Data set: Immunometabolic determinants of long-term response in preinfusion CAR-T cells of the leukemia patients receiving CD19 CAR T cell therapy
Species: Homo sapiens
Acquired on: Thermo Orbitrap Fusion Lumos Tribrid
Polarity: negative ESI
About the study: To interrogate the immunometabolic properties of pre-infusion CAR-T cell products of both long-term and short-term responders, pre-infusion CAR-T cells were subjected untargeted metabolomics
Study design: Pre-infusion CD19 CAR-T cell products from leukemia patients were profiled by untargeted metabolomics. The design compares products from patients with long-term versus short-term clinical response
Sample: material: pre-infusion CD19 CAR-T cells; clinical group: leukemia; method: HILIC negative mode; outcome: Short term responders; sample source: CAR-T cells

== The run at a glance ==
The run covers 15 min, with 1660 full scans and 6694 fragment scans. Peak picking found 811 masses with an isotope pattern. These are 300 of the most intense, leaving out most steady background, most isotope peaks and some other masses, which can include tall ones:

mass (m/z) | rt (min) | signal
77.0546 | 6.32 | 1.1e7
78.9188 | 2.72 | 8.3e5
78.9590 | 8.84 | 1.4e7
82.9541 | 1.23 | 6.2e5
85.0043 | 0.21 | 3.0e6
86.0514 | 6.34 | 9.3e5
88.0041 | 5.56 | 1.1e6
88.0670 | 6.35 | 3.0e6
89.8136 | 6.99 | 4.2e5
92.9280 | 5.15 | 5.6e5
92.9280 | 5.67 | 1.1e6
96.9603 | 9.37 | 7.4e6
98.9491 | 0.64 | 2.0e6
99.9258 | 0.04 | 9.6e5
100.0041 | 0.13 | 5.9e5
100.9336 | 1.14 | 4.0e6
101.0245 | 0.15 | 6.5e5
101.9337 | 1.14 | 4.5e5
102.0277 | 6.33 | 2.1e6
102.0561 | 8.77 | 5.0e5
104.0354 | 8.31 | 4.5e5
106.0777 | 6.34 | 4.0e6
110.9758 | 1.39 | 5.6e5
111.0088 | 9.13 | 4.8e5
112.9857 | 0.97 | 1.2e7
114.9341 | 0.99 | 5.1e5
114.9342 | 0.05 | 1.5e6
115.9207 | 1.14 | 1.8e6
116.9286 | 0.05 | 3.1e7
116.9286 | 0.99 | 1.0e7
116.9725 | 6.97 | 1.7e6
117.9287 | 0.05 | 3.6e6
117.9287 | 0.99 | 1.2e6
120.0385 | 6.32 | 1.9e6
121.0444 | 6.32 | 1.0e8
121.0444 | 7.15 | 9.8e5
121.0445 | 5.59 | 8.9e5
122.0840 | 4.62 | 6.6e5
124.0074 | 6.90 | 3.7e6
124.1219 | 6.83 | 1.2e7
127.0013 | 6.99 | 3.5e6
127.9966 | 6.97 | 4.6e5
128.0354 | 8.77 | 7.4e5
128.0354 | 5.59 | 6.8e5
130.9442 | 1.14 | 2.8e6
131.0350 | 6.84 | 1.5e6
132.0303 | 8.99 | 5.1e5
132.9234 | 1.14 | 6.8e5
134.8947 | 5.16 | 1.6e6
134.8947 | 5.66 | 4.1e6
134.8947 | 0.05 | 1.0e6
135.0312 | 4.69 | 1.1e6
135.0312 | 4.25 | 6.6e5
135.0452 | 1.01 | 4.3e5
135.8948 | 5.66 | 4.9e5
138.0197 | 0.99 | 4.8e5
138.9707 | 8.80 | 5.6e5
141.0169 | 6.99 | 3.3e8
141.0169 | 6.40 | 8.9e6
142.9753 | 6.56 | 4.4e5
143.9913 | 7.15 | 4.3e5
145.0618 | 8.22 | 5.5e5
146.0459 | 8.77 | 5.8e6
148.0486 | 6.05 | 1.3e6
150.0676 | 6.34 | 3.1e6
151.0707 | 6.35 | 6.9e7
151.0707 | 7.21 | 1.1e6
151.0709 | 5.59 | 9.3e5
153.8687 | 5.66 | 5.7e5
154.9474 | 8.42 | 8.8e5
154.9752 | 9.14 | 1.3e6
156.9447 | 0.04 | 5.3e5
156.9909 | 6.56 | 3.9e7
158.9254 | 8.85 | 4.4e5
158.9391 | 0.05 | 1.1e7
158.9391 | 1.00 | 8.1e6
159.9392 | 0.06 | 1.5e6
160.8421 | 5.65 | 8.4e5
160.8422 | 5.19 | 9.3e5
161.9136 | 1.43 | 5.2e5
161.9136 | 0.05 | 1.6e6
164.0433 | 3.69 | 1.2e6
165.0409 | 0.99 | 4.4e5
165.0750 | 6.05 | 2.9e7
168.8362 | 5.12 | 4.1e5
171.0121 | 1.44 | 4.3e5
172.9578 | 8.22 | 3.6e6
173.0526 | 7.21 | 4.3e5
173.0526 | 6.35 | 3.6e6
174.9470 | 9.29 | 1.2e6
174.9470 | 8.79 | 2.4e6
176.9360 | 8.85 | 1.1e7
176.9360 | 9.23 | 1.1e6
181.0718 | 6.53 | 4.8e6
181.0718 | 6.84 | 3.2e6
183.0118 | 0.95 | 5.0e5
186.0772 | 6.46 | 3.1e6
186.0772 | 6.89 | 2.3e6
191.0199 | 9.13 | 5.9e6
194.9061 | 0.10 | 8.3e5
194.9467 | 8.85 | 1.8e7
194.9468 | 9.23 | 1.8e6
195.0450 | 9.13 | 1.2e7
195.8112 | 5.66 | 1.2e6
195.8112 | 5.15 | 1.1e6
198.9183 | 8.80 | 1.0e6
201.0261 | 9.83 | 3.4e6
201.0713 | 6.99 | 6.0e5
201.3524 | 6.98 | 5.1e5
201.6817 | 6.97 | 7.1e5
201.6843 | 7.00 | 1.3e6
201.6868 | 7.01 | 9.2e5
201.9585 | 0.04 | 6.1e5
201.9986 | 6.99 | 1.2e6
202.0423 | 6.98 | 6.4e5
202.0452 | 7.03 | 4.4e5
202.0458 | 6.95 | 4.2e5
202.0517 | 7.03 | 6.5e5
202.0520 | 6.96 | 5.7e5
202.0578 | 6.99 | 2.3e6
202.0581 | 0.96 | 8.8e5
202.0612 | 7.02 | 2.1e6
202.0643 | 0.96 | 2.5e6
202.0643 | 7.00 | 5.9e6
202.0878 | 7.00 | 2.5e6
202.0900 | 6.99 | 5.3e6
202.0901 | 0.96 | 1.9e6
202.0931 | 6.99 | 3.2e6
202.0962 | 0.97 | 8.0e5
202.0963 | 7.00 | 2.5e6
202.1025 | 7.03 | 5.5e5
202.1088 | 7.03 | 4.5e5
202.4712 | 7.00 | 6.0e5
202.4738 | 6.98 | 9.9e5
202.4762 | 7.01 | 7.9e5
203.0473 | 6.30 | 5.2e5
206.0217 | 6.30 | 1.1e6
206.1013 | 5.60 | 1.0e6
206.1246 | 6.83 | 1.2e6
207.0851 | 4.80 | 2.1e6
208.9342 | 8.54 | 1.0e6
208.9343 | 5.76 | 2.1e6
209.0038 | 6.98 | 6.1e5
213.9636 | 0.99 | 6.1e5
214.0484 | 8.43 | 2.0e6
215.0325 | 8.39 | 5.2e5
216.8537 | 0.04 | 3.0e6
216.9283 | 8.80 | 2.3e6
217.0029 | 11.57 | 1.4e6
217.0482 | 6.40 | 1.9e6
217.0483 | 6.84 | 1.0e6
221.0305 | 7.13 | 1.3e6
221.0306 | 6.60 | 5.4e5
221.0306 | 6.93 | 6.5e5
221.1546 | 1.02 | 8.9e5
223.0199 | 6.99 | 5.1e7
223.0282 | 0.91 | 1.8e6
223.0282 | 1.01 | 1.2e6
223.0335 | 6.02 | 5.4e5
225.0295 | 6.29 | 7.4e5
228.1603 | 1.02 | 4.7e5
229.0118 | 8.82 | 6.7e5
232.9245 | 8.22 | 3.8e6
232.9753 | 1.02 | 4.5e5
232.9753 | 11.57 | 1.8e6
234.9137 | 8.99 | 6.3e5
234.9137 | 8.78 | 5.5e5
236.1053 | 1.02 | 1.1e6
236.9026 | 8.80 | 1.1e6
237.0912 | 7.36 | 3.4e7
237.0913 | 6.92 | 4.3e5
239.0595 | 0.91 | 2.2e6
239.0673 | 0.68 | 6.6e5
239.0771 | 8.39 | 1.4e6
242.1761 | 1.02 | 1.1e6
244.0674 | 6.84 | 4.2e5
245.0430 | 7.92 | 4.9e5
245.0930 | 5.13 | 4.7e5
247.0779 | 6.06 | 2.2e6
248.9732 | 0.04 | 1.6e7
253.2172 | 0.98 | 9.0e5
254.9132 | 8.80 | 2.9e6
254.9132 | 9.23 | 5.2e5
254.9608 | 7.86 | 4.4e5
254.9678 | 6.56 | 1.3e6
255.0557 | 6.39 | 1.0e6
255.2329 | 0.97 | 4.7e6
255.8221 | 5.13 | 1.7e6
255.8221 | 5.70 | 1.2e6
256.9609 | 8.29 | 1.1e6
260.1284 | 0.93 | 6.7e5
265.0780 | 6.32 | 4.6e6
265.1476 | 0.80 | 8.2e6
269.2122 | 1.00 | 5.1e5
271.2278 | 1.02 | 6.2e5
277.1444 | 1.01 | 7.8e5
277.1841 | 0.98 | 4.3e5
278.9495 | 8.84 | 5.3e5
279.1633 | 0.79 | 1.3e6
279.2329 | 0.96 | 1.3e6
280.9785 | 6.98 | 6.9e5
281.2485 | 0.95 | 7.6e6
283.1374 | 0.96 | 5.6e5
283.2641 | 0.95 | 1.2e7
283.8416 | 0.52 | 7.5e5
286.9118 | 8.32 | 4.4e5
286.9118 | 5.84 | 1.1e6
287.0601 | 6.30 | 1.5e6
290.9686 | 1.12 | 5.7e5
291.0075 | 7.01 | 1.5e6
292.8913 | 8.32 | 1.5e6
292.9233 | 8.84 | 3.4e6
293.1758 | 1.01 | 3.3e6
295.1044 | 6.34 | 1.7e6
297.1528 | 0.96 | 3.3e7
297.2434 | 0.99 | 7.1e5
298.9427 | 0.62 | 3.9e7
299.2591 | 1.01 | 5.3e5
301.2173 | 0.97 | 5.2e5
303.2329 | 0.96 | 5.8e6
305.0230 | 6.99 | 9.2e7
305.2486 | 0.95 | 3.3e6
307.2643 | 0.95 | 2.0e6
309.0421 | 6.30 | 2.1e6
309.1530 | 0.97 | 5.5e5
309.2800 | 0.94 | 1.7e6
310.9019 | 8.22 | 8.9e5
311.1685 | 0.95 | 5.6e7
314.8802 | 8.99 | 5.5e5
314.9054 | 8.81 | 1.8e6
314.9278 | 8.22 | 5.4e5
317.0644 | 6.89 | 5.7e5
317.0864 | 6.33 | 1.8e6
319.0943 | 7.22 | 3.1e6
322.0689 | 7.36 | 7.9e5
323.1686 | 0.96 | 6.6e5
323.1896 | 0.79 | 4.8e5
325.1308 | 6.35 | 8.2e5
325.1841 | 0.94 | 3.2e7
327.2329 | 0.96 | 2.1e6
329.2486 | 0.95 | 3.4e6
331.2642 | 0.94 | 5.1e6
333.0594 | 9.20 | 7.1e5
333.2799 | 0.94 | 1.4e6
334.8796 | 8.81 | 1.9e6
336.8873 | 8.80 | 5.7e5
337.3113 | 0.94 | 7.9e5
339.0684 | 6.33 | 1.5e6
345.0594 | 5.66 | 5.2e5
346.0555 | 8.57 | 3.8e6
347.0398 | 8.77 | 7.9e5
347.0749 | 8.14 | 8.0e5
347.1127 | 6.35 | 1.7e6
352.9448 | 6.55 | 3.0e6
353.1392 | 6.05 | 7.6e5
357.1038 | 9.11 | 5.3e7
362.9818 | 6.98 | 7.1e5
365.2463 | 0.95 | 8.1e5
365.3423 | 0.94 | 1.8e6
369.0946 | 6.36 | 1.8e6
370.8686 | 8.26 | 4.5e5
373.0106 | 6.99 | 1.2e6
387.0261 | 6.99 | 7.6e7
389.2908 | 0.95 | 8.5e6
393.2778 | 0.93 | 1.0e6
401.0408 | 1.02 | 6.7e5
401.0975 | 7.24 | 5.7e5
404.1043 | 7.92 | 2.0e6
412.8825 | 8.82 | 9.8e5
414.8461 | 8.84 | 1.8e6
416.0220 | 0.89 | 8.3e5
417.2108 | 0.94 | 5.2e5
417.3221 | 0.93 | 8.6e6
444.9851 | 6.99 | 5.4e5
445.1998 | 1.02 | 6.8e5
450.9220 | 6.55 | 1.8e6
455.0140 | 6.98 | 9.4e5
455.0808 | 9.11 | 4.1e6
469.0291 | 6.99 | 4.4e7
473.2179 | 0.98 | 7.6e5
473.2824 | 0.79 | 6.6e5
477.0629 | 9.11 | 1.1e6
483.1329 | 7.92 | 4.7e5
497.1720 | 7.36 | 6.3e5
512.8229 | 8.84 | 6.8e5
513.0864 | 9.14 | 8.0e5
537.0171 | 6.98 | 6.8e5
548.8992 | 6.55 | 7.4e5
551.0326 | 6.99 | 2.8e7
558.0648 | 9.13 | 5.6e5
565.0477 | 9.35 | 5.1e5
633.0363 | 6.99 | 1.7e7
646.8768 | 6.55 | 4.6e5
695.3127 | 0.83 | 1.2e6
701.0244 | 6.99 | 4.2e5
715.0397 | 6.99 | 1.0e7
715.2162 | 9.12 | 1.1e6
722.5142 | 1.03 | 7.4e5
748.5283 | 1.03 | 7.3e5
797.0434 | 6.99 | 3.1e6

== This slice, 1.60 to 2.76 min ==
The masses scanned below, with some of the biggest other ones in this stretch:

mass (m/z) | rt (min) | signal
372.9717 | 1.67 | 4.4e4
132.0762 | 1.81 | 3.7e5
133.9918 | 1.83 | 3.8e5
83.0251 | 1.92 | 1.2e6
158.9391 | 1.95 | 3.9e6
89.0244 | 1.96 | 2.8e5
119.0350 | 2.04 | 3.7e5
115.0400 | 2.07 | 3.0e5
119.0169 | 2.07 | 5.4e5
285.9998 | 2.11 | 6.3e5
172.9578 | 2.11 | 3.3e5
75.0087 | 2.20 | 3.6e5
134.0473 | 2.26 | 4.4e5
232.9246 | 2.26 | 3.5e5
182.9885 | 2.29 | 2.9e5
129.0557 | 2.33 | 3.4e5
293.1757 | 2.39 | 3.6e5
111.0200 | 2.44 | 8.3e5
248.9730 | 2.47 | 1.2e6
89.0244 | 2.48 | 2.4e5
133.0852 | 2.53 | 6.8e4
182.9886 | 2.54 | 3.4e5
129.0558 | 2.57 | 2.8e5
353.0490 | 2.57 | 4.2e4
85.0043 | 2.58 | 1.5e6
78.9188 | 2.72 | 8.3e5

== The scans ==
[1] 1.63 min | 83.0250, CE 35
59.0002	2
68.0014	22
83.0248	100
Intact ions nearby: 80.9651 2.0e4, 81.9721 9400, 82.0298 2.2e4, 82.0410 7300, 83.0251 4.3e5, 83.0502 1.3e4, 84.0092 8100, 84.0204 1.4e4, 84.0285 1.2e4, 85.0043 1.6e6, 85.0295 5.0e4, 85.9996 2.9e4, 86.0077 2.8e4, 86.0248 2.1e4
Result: Likely formula C3H4N2O ([M-H]-, ion C3H3N2O-). A better scan would help confirm this.
Assigned peaks: 68.0014 C2N2O-• | 83.0248 C3H3N2O- (precursor)
Chance of each structure for C3H4N2O [M-H]-: 1,3-Dihydroimidazol-2-one, O=c1[nH]cc[nH]1: 0.26 | none of these: 0.74

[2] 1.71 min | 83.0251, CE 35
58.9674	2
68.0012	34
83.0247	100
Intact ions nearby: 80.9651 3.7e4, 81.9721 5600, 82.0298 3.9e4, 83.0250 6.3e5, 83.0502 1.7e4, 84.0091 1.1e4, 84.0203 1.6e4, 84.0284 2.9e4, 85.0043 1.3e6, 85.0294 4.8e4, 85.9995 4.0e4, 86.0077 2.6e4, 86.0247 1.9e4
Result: Likely formula C3H4N2O ([M-H]-, ion C3H3N2O-). A better scan would help confirm this.
Assigned peaks: 68.0012 C2N2O-• | 83.0247 C3H3N2O- (precursor)
Chance of each structure for C3H4N2O [M-H]-: 1,3-Dihydroimidazol-2-one, O=c1[nH]cc[nH]1: 0.13 | none of these: 0.87

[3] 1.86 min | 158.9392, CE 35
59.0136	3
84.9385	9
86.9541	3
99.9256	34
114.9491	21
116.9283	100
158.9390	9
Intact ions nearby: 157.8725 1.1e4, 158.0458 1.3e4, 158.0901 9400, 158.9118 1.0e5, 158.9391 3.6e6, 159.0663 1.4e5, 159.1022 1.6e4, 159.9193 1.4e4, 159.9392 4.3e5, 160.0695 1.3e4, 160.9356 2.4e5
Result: Reads as inorganic or metal-containing ion.

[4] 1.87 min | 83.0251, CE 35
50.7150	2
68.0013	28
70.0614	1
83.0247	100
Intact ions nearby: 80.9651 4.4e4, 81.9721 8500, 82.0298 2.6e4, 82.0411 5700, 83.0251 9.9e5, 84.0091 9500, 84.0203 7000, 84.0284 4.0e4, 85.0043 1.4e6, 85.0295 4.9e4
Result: Likely formula C3H4N2O ([M-H]-, ion C3H3N2O-). A better scan would help confirm this.
Assigned peaks: 68.0013 C2N2O-• | 83.0247 C3H3N2O- (precursor)
Chance of each structure for C3H4N2O [M-H]-: 1,3-Dihydroimidazol-2-one, O=c1[nH]cc[nH]1: 0.10 | none of these: 0.90

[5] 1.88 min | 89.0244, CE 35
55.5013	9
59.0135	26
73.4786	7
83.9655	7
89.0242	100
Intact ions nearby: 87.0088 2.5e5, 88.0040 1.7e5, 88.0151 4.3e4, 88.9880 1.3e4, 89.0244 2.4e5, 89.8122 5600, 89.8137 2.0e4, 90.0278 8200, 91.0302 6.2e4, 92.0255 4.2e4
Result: Likely formula C3H6O3 ([M-H]-, ion C3H5O3-). A better scan would help confirm this.
Assigned peaks: 59.0135 C2H3O2- | 89.0242 C3H5O3- (precursor)
Chance of each structure for C3H6O3 [M-H]-: 3-hydroxypropionic acid, O=C(O)CCO: 0.32 | 3-(hydroxymethyl)oxiran-2-ol, OCC1OC1O: 0.10 | Methoxyacetic acid, COCC(=O)O: 0.09 | none of these: 0.49

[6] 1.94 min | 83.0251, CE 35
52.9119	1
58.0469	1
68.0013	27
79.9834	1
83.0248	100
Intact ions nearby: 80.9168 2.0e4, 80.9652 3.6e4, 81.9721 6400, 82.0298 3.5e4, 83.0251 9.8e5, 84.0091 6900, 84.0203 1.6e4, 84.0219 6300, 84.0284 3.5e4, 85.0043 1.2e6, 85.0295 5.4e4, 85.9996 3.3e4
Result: Likely formula C3H4N2O ([M-H]-, ion C3H3N2O-).
Assigned peaks: 68.0013 C2N2O-• | 83.0248 C3H3N2O- (precursor)
Chance of each structure for C3H4N2O [M-H]-: 1,3-Dihydroimidazol-2-one, O=c1[nH]cc[nH]1: 0.11 | methyl cyanomethanimidate, COC(=N)C#N: 0.03 | none of these: 0.86

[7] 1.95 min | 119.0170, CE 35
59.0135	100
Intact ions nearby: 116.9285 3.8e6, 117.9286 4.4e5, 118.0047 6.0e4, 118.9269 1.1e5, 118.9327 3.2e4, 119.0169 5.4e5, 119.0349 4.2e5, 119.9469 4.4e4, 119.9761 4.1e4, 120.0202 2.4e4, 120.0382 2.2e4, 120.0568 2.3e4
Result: Likely formula C4H8O2S ([M-H]-, ion C4H7O2S-). The spectrum may be mixed.
Assigned peaks: 59.0135 C2H3O2-
Chance of each structure for C4H8O2S [M-H]-: 3-(Methylthio)propionic acid, CSCCC(=O)O: 0.21 | 2-sulfanylethyl acetate, CC(=O)OCCS: 0.03 | none of these: 0.76

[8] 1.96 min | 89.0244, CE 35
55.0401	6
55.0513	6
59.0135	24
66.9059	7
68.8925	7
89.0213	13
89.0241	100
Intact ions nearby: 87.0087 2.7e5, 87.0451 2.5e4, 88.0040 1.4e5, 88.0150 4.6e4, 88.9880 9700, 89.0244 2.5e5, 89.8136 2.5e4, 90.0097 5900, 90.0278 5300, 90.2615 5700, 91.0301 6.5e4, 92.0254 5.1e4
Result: Likely formula C3H6O3 ([M-H]-, ion C3H5O3-).

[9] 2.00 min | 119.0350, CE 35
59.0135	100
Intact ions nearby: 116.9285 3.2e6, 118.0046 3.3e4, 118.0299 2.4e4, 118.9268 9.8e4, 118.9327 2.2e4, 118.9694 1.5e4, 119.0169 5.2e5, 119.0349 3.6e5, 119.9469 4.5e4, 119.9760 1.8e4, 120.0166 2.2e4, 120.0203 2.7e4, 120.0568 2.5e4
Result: Ion formula C4H7O4-; adduct and structure open. The spectrum may be mixed.
Assigned peaks: 59.0135 C2H3O2-

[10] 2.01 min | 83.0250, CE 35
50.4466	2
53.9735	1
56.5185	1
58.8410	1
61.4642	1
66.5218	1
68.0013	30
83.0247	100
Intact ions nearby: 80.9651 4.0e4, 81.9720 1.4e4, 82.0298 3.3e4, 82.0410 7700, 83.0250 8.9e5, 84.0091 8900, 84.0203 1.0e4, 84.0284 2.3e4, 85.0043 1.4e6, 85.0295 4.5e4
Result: Likely formula C3H4N2O ([M-H]-, ion C3H3N2O-). A better scan would help confirm this.
Assigned peaks: 68.0013 C2N2O-• | 83.0247 C3H3N2O- (precursor)
Chance of each structure for C3H4N2O [M-H]-: 1,3-Dihydroimidazol-2-one, O=c1[nH]cc[nH]1: 0.10 | none of these: 0.90

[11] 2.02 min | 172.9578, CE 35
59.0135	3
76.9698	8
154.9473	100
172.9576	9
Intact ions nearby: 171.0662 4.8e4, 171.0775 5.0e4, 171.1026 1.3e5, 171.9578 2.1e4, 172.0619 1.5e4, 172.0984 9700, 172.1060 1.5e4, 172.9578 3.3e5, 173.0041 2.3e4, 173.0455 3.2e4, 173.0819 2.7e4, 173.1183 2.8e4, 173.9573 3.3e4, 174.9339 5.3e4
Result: Reads as inorganic or metal-containing ion.

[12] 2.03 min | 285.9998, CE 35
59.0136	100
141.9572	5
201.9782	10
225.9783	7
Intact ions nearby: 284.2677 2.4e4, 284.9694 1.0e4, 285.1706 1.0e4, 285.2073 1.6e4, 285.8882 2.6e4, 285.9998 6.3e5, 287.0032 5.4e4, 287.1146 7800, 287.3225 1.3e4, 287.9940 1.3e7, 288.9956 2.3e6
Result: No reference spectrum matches. Ranked ion formulas (unconfirmed): C5H10N3O7P2-, score 0.09. Small ions: 59.0136 C2H3O2-.

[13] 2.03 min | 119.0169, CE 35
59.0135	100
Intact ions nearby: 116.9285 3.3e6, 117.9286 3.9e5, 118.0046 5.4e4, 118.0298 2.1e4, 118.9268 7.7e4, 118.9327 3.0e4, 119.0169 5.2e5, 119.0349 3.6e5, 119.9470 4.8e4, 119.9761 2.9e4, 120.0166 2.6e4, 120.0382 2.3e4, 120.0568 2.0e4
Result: Likely formula C4H8O2S ([M-H]-, ion C4H7O2S-). A better scan would help confirm this. The spectrum may be mixed.
Assigned peaks: 59.0135 C2H3O2-
Chance of each structure for C4H8O2S [M-H]-: 3-(Methylthio)propionic acid, CSCCC(=O)O: 0.25 | 2-sulfanylethyl acetate, CC(=O)OCCS: 0.03 | none of these: 0.72

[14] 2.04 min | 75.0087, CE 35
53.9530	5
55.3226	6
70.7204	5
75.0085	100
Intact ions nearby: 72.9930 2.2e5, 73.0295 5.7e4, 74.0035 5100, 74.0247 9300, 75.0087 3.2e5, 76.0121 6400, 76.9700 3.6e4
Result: Ion formula C2H3O3-; adduct and structure open. A better scan would help confirm this.

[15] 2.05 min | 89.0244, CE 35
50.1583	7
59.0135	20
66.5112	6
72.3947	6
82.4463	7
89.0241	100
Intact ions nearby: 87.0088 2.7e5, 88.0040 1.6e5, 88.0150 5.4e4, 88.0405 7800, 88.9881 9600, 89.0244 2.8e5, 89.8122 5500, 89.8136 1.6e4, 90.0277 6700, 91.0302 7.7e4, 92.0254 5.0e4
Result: Ion formula C3H5O3-; adduct and structure open. A better scan would help confirm this.

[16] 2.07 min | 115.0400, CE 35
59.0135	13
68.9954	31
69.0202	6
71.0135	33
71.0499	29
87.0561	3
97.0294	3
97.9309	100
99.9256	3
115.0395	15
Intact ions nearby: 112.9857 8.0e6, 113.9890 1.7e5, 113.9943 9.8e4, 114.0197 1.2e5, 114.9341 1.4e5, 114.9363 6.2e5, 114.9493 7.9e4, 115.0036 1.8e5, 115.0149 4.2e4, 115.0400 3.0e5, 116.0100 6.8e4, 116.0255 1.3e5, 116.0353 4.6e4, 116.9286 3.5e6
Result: Ion formula C5H7O3-; adduct and structure open. The spectrum may be mixed.

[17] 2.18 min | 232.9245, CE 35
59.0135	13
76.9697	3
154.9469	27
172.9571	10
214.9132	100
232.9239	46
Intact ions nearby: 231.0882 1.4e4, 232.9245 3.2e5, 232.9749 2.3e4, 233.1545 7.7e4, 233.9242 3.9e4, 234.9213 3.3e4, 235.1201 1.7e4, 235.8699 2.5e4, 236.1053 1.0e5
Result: Reads as inorganic or metal-containing ion.

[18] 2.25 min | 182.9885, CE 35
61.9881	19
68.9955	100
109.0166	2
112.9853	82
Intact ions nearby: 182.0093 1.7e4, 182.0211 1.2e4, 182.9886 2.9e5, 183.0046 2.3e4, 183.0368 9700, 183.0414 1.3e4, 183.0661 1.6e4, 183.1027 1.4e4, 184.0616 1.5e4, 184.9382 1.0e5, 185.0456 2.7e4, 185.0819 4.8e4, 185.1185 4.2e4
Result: Ion formula C3HF6O2-; adduct and structure open. Likely class: Organooxygen compounds.
Assigned peaks: 68.9955 CF3- | 112.9853 C2F3O2-

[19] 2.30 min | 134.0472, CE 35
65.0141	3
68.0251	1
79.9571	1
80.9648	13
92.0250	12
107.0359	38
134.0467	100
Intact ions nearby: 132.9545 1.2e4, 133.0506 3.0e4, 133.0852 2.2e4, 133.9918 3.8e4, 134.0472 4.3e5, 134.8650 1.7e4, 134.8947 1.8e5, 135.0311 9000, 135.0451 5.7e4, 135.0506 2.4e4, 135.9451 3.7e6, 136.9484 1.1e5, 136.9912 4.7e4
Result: Adenine, Nc1nc[nH]c2ncnc1-2; C5H5N5, [M-H]-. No standard was run.
Assigned peaks: 65.0141 C3HN2- | 92.0250 C4H2N3- | 107.0359 C4H3N4- | 134.0467 C5H4N5- (precursor)
Chance of each structure for C5H5N5 [M-H]-: Adenine, Nc1nc[nH]c2ncnc1-2: 0.92 | none of these: 0.08

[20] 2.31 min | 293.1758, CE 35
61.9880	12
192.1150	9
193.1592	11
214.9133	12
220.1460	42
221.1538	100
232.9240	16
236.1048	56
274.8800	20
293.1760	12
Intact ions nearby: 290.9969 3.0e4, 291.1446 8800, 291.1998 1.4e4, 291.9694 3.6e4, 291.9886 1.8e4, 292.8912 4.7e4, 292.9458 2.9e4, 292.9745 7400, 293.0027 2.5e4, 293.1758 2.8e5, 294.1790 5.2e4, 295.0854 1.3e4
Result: Ion formula C17H25O4-; adduct and structure open. Likely class: Prenol lipids.
Assigned peaks: 193.1592 C13H21O- | 220.1460 C14H20O2-• | 221.1538 C14H21O2- | 236.1048 C13H16O4-• | 293.1760 C17H25O4- (precursor)

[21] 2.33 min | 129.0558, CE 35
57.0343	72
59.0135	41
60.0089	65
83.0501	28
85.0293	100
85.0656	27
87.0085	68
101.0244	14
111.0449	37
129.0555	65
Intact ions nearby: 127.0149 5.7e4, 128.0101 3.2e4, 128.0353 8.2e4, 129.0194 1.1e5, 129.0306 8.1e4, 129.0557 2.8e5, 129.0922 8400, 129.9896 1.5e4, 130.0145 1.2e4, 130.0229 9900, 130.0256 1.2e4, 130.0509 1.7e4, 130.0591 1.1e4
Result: Ion formula C6H9O3-; adduct and structure open.
Assigned peaks: 57.0343 C3H5O- | 59.0135 C2H3O2- | 83.0501 C5H7O- | 85.0293 C4H5O2- | 85.0656 C5H9O- | 87.0085 C3H3O3- | 101.0244 C4H5O3- | 111.0449 C6H7O2- | 129.0555 C6H9O3- (precursor)

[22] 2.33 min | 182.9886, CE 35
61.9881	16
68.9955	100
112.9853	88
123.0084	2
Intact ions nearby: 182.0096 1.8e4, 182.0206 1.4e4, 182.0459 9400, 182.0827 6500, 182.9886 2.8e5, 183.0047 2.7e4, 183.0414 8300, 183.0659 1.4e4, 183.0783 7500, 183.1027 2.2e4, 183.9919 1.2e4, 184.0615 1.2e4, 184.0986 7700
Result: Ion formula C3HF6O2-; adduct and structure open. Likely class: Organooxygen compounds.
Assigned peaks: 68.9955 CF3- | 112.9853 C2F3O2-

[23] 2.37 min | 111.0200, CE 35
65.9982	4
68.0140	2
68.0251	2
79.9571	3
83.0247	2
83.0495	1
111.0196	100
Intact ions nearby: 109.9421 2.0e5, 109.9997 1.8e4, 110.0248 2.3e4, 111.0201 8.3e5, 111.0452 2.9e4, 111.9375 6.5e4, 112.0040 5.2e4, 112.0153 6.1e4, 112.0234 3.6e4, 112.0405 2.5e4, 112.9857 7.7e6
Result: Ion formula C4H3N2O2-; adduct and structure open.
Assigned peaks: 65.9982 C3NO- | 68.0140 C3H2NO- | 83.0247 C3H3N2O- | 111.0196 C4H3N2O2- (precursor)

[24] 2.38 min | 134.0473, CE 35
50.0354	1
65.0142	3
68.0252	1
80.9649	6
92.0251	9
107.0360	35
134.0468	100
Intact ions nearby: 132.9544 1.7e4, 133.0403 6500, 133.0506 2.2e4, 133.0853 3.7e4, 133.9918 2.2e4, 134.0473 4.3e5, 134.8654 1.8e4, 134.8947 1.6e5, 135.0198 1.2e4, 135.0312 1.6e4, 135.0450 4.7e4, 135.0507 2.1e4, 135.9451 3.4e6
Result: Adenine, Nc1nc[nH]c2ncnc1-2; C5H5N5, [M-H]-. No standard was run.
Assigned peaks: 65.0142 C3HN2- | 92.0251 C4H2N3- | 107.0360 C4H3N4- | 134.0468 C5H4N5- (precursor)
Chance of each structure for C5H5N5 [M-H]-: Adenine, Nc1nc[nH]c2ncnc1-2: 0.94 | none of these: 0.06

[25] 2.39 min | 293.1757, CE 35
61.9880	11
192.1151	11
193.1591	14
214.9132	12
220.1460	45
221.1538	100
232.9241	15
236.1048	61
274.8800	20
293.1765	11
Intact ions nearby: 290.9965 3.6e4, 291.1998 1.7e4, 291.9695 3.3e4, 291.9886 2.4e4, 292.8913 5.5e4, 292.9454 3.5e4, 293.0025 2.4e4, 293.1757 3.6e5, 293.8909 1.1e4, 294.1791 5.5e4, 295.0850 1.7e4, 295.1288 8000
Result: Ion formula C17H25O4-; adduct and structure open. Likely class: Prenol lipids.
Assigned peaks: 192.1151 C12H16O2-• | 193.1591 C13H21O- | 220.1460 C14H20O2-• | 221.1538 C14H21O2- | 236.1048 C13H16O4-• | 293.1765 C17H25O4- (precursor)

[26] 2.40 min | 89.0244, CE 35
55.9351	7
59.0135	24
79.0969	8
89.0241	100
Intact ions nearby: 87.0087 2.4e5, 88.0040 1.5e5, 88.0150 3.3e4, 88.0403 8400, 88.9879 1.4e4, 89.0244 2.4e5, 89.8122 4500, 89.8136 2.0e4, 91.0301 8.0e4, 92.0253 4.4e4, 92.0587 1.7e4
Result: Likely formula C3H6O3 ([M-H]-, ion C3H5O3-).
Assigned peaks: 59.0135 C2H3O2- | 89.0241 C3H5O3- (precursor)
Chance of each structure for C3H6O3 [M-H]-: 3-hydroxypropionic acid, O=C(O)CCO: 0.36 | 3-(hydroxymethyl)oxiran-2-ol, OCC1OC1O: 0.11 | Methoxyacetic acid, COCC(=O)O: 0.10 | none of these: 0.43

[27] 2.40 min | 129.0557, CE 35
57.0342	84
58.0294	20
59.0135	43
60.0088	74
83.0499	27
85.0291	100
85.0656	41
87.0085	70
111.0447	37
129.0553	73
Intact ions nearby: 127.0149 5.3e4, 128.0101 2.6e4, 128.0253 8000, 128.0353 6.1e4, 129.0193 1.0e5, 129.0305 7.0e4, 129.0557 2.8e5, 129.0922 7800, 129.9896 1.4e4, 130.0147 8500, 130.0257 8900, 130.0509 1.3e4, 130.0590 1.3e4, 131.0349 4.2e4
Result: Ion formula C6H9O3-; adduct and structure open.
Assigned peaks: 57.0342 C3H5O- | 59.0135 C2H3O2- | 83.0499 C5H7O- | 85.0291 C4H5O2- | 85.0656 C5H9O- | 87.0085 C3H3O3- | 111.0447 C6H7O2- | 129.0553 C6H9O3- (precursor)

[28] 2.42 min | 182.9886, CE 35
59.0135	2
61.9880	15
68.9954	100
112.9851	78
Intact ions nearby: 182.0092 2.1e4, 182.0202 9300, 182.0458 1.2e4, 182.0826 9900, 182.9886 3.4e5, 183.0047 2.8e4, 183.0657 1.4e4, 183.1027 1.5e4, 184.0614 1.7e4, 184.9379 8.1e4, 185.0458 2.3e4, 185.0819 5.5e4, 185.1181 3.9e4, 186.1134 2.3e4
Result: Ion formula C3HF6O2-; adduct and structure open. Likely class: Organooxygen compounds.
Assigned peaks: 68.9954 CF3- | 112.9851 C2F3O2-

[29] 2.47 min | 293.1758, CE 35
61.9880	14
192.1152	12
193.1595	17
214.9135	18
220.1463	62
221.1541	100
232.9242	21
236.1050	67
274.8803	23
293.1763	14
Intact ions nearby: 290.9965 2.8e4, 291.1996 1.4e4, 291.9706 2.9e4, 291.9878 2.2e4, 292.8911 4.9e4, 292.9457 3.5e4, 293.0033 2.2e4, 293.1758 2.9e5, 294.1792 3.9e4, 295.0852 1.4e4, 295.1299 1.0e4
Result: Ion formula C17H25O4-; adduct and structure open. Likely class: Prenol lipids.
Assigned peaks: 192.1152 C12H16O2-• | 193.1595 C13H21O- | 220.1463 C14H20O2-• | 221.1541 C14H21O2- | 236.1050 C13H16O4-• | 293.1763 C17H25O4- (precursor)

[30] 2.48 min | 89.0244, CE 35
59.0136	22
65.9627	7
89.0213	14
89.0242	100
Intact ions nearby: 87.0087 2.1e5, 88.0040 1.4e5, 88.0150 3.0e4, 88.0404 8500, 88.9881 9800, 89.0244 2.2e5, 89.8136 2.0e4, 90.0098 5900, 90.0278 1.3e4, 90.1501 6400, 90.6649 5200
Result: Likely formula C3H6O3 ([M-H]-, ion C3H5O3-).
Assigned peaks: 59.0136 C2H3O2- | 89.0242 C3H5O3- (precursor)
Chance of each structure for C3H6O3 [M-H]-: 3-hydroxypropionic acid, O=C(O)CCO: 0.08 | Methoxyacetic acid, COCC(=O)O: 0.07 | 3-(hydroxymethyl)oxiran-2-ol, OCC1OC1O: 0.05 | 2-methyloxirane-2,3-diol, CC1(O)OC1O: 0.03 | cyclopropane-1,1,2-triol, OC1CC1(O)O: 0.03 | none of these: 0.74

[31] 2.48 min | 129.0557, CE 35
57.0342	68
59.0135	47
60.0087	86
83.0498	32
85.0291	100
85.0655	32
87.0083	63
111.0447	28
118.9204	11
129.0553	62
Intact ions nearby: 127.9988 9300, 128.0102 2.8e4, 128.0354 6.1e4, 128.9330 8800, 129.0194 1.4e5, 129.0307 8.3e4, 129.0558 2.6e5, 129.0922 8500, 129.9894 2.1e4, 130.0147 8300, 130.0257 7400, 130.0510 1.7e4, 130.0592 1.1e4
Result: Ion formula C6H9O3-; adduct and structure open.
Assigned peaks: 57.0342 C3H5O- | 59.0135 C2H3O2- | 83.0498 C5H7O- | 85.0291 C4H5O2- | 85.0655 C5H9O- | 87.0083 C3H3O3- | 111.0447 C6H7O2- | 129.0553 C6H9O3- (precursor)

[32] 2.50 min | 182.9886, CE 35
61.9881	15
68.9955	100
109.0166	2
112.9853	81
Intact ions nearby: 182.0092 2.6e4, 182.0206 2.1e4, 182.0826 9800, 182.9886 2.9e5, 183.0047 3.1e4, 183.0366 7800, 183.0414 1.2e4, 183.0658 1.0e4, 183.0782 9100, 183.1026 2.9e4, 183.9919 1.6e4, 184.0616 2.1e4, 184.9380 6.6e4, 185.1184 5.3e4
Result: Ion formula C3HF6O2-; adduct and structure open. Likely class: Organooxygen compounds.
Assigned peaks: 68.9955 CF3- | 112.9853 C2F3O2-

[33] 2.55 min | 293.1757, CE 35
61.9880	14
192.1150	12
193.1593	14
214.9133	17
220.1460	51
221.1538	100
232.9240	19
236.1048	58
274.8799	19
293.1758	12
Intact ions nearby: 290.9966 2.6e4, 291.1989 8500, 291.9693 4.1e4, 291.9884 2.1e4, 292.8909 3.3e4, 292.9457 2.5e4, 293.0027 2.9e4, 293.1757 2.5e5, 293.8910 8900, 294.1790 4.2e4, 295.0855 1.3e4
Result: Ion formula C17H25O4-; adduct and structure open. Likely class: Prenol lipids.
Assigned peaks: 192.1150 C12H16O2-• | 193.1593 C13H21O- | 220.1460 C14H20O2-• | 221.1538 C14H21O2- | 236.1048 C13H16O4-• | 293.1758 C17H25O4- (precursor)

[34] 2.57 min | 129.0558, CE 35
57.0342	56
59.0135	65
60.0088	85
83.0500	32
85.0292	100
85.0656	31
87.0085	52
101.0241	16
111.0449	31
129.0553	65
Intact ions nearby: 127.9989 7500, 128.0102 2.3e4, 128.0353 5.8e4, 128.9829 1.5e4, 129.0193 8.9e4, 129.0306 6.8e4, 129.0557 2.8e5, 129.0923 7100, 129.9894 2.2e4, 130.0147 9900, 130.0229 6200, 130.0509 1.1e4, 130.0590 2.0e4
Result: Ion formula C6H9O3-; adduct and structure open.
Assigned peaks: 57.0342 C3H5O- | 59.0135 C2H3O2- | 83.0500 C5H7O- | 85.0292 C4H5O2- | 85.0656 C5H9O- | 87.0085 C3H3O3- | 101.0241 C4H5O3- | 111.0449 C6H7O2- | 129.0553 C6H9O3- (precursor)

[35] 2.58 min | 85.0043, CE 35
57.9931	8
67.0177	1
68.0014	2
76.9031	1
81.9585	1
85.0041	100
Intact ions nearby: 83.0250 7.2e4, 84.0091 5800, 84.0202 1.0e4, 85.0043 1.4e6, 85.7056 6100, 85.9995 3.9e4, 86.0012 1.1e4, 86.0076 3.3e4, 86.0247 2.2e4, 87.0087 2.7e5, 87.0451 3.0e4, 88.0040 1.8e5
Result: Likely formula C2H2N2O2 ([M-H]-, ion C2HN2O2-).
Assigned peaks: 57.9931 CNO2- | 68.0014 C2N2O-• | 85.0041 C2HN2O2- (precursor)
Chance of each structure for C2H2N2O2 [M-H]-: 1-cyano-N-hydroxyformamide, N#CC(=O)NO: 0.24 | Furoxan, [O-][n+]1ccno1: 0.09 | none of these: 0.67

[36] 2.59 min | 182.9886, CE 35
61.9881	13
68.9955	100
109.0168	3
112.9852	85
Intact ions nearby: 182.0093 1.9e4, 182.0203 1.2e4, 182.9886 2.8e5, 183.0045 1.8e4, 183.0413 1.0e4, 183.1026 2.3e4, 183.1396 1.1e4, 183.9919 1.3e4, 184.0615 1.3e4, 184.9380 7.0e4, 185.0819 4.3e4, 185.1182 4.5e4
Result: Ion formula C3HF6O2-; adduct and structure open. Likely class: Organooxygen compounds.
Assigned peaks: 68.9955 CF3- | 112.9852 C2F3O2-

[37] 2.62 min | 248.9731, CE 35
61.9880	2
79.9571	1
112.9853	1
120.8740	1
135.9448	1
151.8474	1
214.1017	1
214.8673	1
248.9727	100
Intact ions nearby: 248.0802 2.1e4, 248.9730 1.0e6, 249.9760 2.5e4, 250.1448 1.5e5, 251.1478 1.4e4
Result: Reads as inorganic or metal-containing ion.

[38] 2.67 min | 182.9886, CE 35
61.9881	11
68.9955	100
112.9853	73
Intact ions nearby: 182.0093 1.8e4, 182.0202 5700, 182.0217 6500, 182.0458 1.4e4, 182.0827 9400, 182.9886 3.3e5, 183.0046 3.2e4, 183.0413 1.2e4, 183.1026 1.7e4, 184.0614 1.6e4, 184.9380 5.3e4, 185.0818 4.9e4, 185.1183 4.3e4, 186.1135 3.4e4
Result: Ion formula C3HF6O2-; adduct and structure open. Likely class: Organooxygen compounds.
Assigned peaks: 68.9955 CF3- | 112.9853 C2F3O2-

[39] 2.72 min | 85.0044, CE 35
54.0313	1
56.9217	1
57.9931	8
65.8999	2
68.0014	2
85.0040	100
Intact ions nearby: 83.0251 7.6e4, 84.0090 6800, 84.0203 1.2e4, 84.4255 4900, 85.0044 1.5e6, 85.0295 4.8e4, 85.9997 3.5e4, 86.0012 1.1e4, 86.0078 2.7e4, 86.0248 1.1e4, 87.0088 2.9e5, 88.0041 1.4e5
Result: Likely formula C2H2N2O2 ([M-H]-, ion C2HN2O2-).
Assigned peaks: 57.9931 CNO2- | 68.0014 C2N2O-• | 85.0040 C2HN2O2- (precursor)
Chance of each structure for C2H2N2O2 [M-H]-: 1-cyano-N-hydroxyformamide, N#CC(=O)NO: 0.15 | none of these: 0.85

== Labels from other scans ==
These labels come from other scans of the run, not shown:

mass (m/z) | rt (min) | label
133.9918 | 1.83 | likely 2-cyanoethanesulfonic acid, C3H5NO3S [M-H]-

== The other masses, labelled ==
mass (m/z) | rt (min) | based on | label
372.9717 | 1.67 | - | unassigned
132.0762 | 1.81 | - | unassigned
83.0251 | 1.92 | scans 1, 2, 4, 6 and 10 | probably C3H4N2O [M-H]-
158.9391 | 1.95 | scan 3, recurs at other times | probably an inorganic or metal-containing ion (perhaps background, or a peak's tail)
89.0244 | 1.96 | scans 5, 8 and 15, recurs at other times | probably C3H6O3 [M-H]- (perhaps background, or a peak's tail)
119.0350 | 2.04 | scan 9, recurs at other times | C4H7O4- (the spectrum may be mixed) (perhaps background, or a peak's tail)
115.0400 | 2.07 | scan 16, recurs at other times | probably C5H7O3- (the spectrum may be mixed) (perhaps background, or a peak's tail)
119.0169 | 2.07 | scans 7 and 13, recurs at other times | probably C4H8O2S [M-H]- (the spectrum may be mixed) (perhaps background, or a peak's tail)
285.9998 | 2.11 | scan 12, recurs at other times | unassigned (perhaps background, or a peak's tail)
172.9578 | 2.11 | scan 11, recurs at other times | probably an inorganic or metal-containing ion (perhaps background, or a peak's tail)
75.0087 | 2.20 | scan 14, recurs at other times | probably C2H3O3- (perhaps background, or a peak's tail)
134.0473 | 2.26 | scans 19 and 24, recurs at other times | Adenine, C5H5N5 [M-H]- (perhaps background, or a peak's tail)
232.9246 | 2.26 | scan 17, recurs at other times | probably an inorganic or metal-containing ion (perhaps background, or a peak's tail)
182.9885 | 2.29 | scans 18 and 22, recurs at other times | C3HF6O2- (perhaps background, or a peak's tail)
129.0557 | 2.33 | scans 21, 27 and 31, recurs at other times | C6H9O3- (perhaps background, or a peak's tail)
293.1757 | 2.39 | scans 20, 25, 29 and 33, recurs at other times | C17H25O4- (perhaps background, or a peak's tail)
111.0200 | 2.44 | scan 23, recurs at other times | C4H3N2O2- (perhaps background, or a peak's tail)
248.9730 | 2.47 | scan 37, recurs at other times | probably an inorganic or metal-containing ion (perhaps background, or a peak's tail)
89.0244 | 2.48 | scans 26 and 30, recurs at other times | probably C3H6O3 [M-H]- (perhaps background, or a peak's tail)
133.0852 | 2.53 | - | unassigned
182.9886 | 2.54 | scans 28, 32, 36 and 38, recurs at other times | C3HF6O2- (perhaps background, or a peak's tail)
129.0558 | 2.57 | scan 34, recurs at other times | C6H9O3- (perhaps background, or a peak's tail)
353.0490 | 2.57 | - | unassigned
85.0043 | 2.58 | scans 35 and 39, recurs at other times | probably C2H2N2O2 [M-H]- (perhaps background, or a peak's tail)
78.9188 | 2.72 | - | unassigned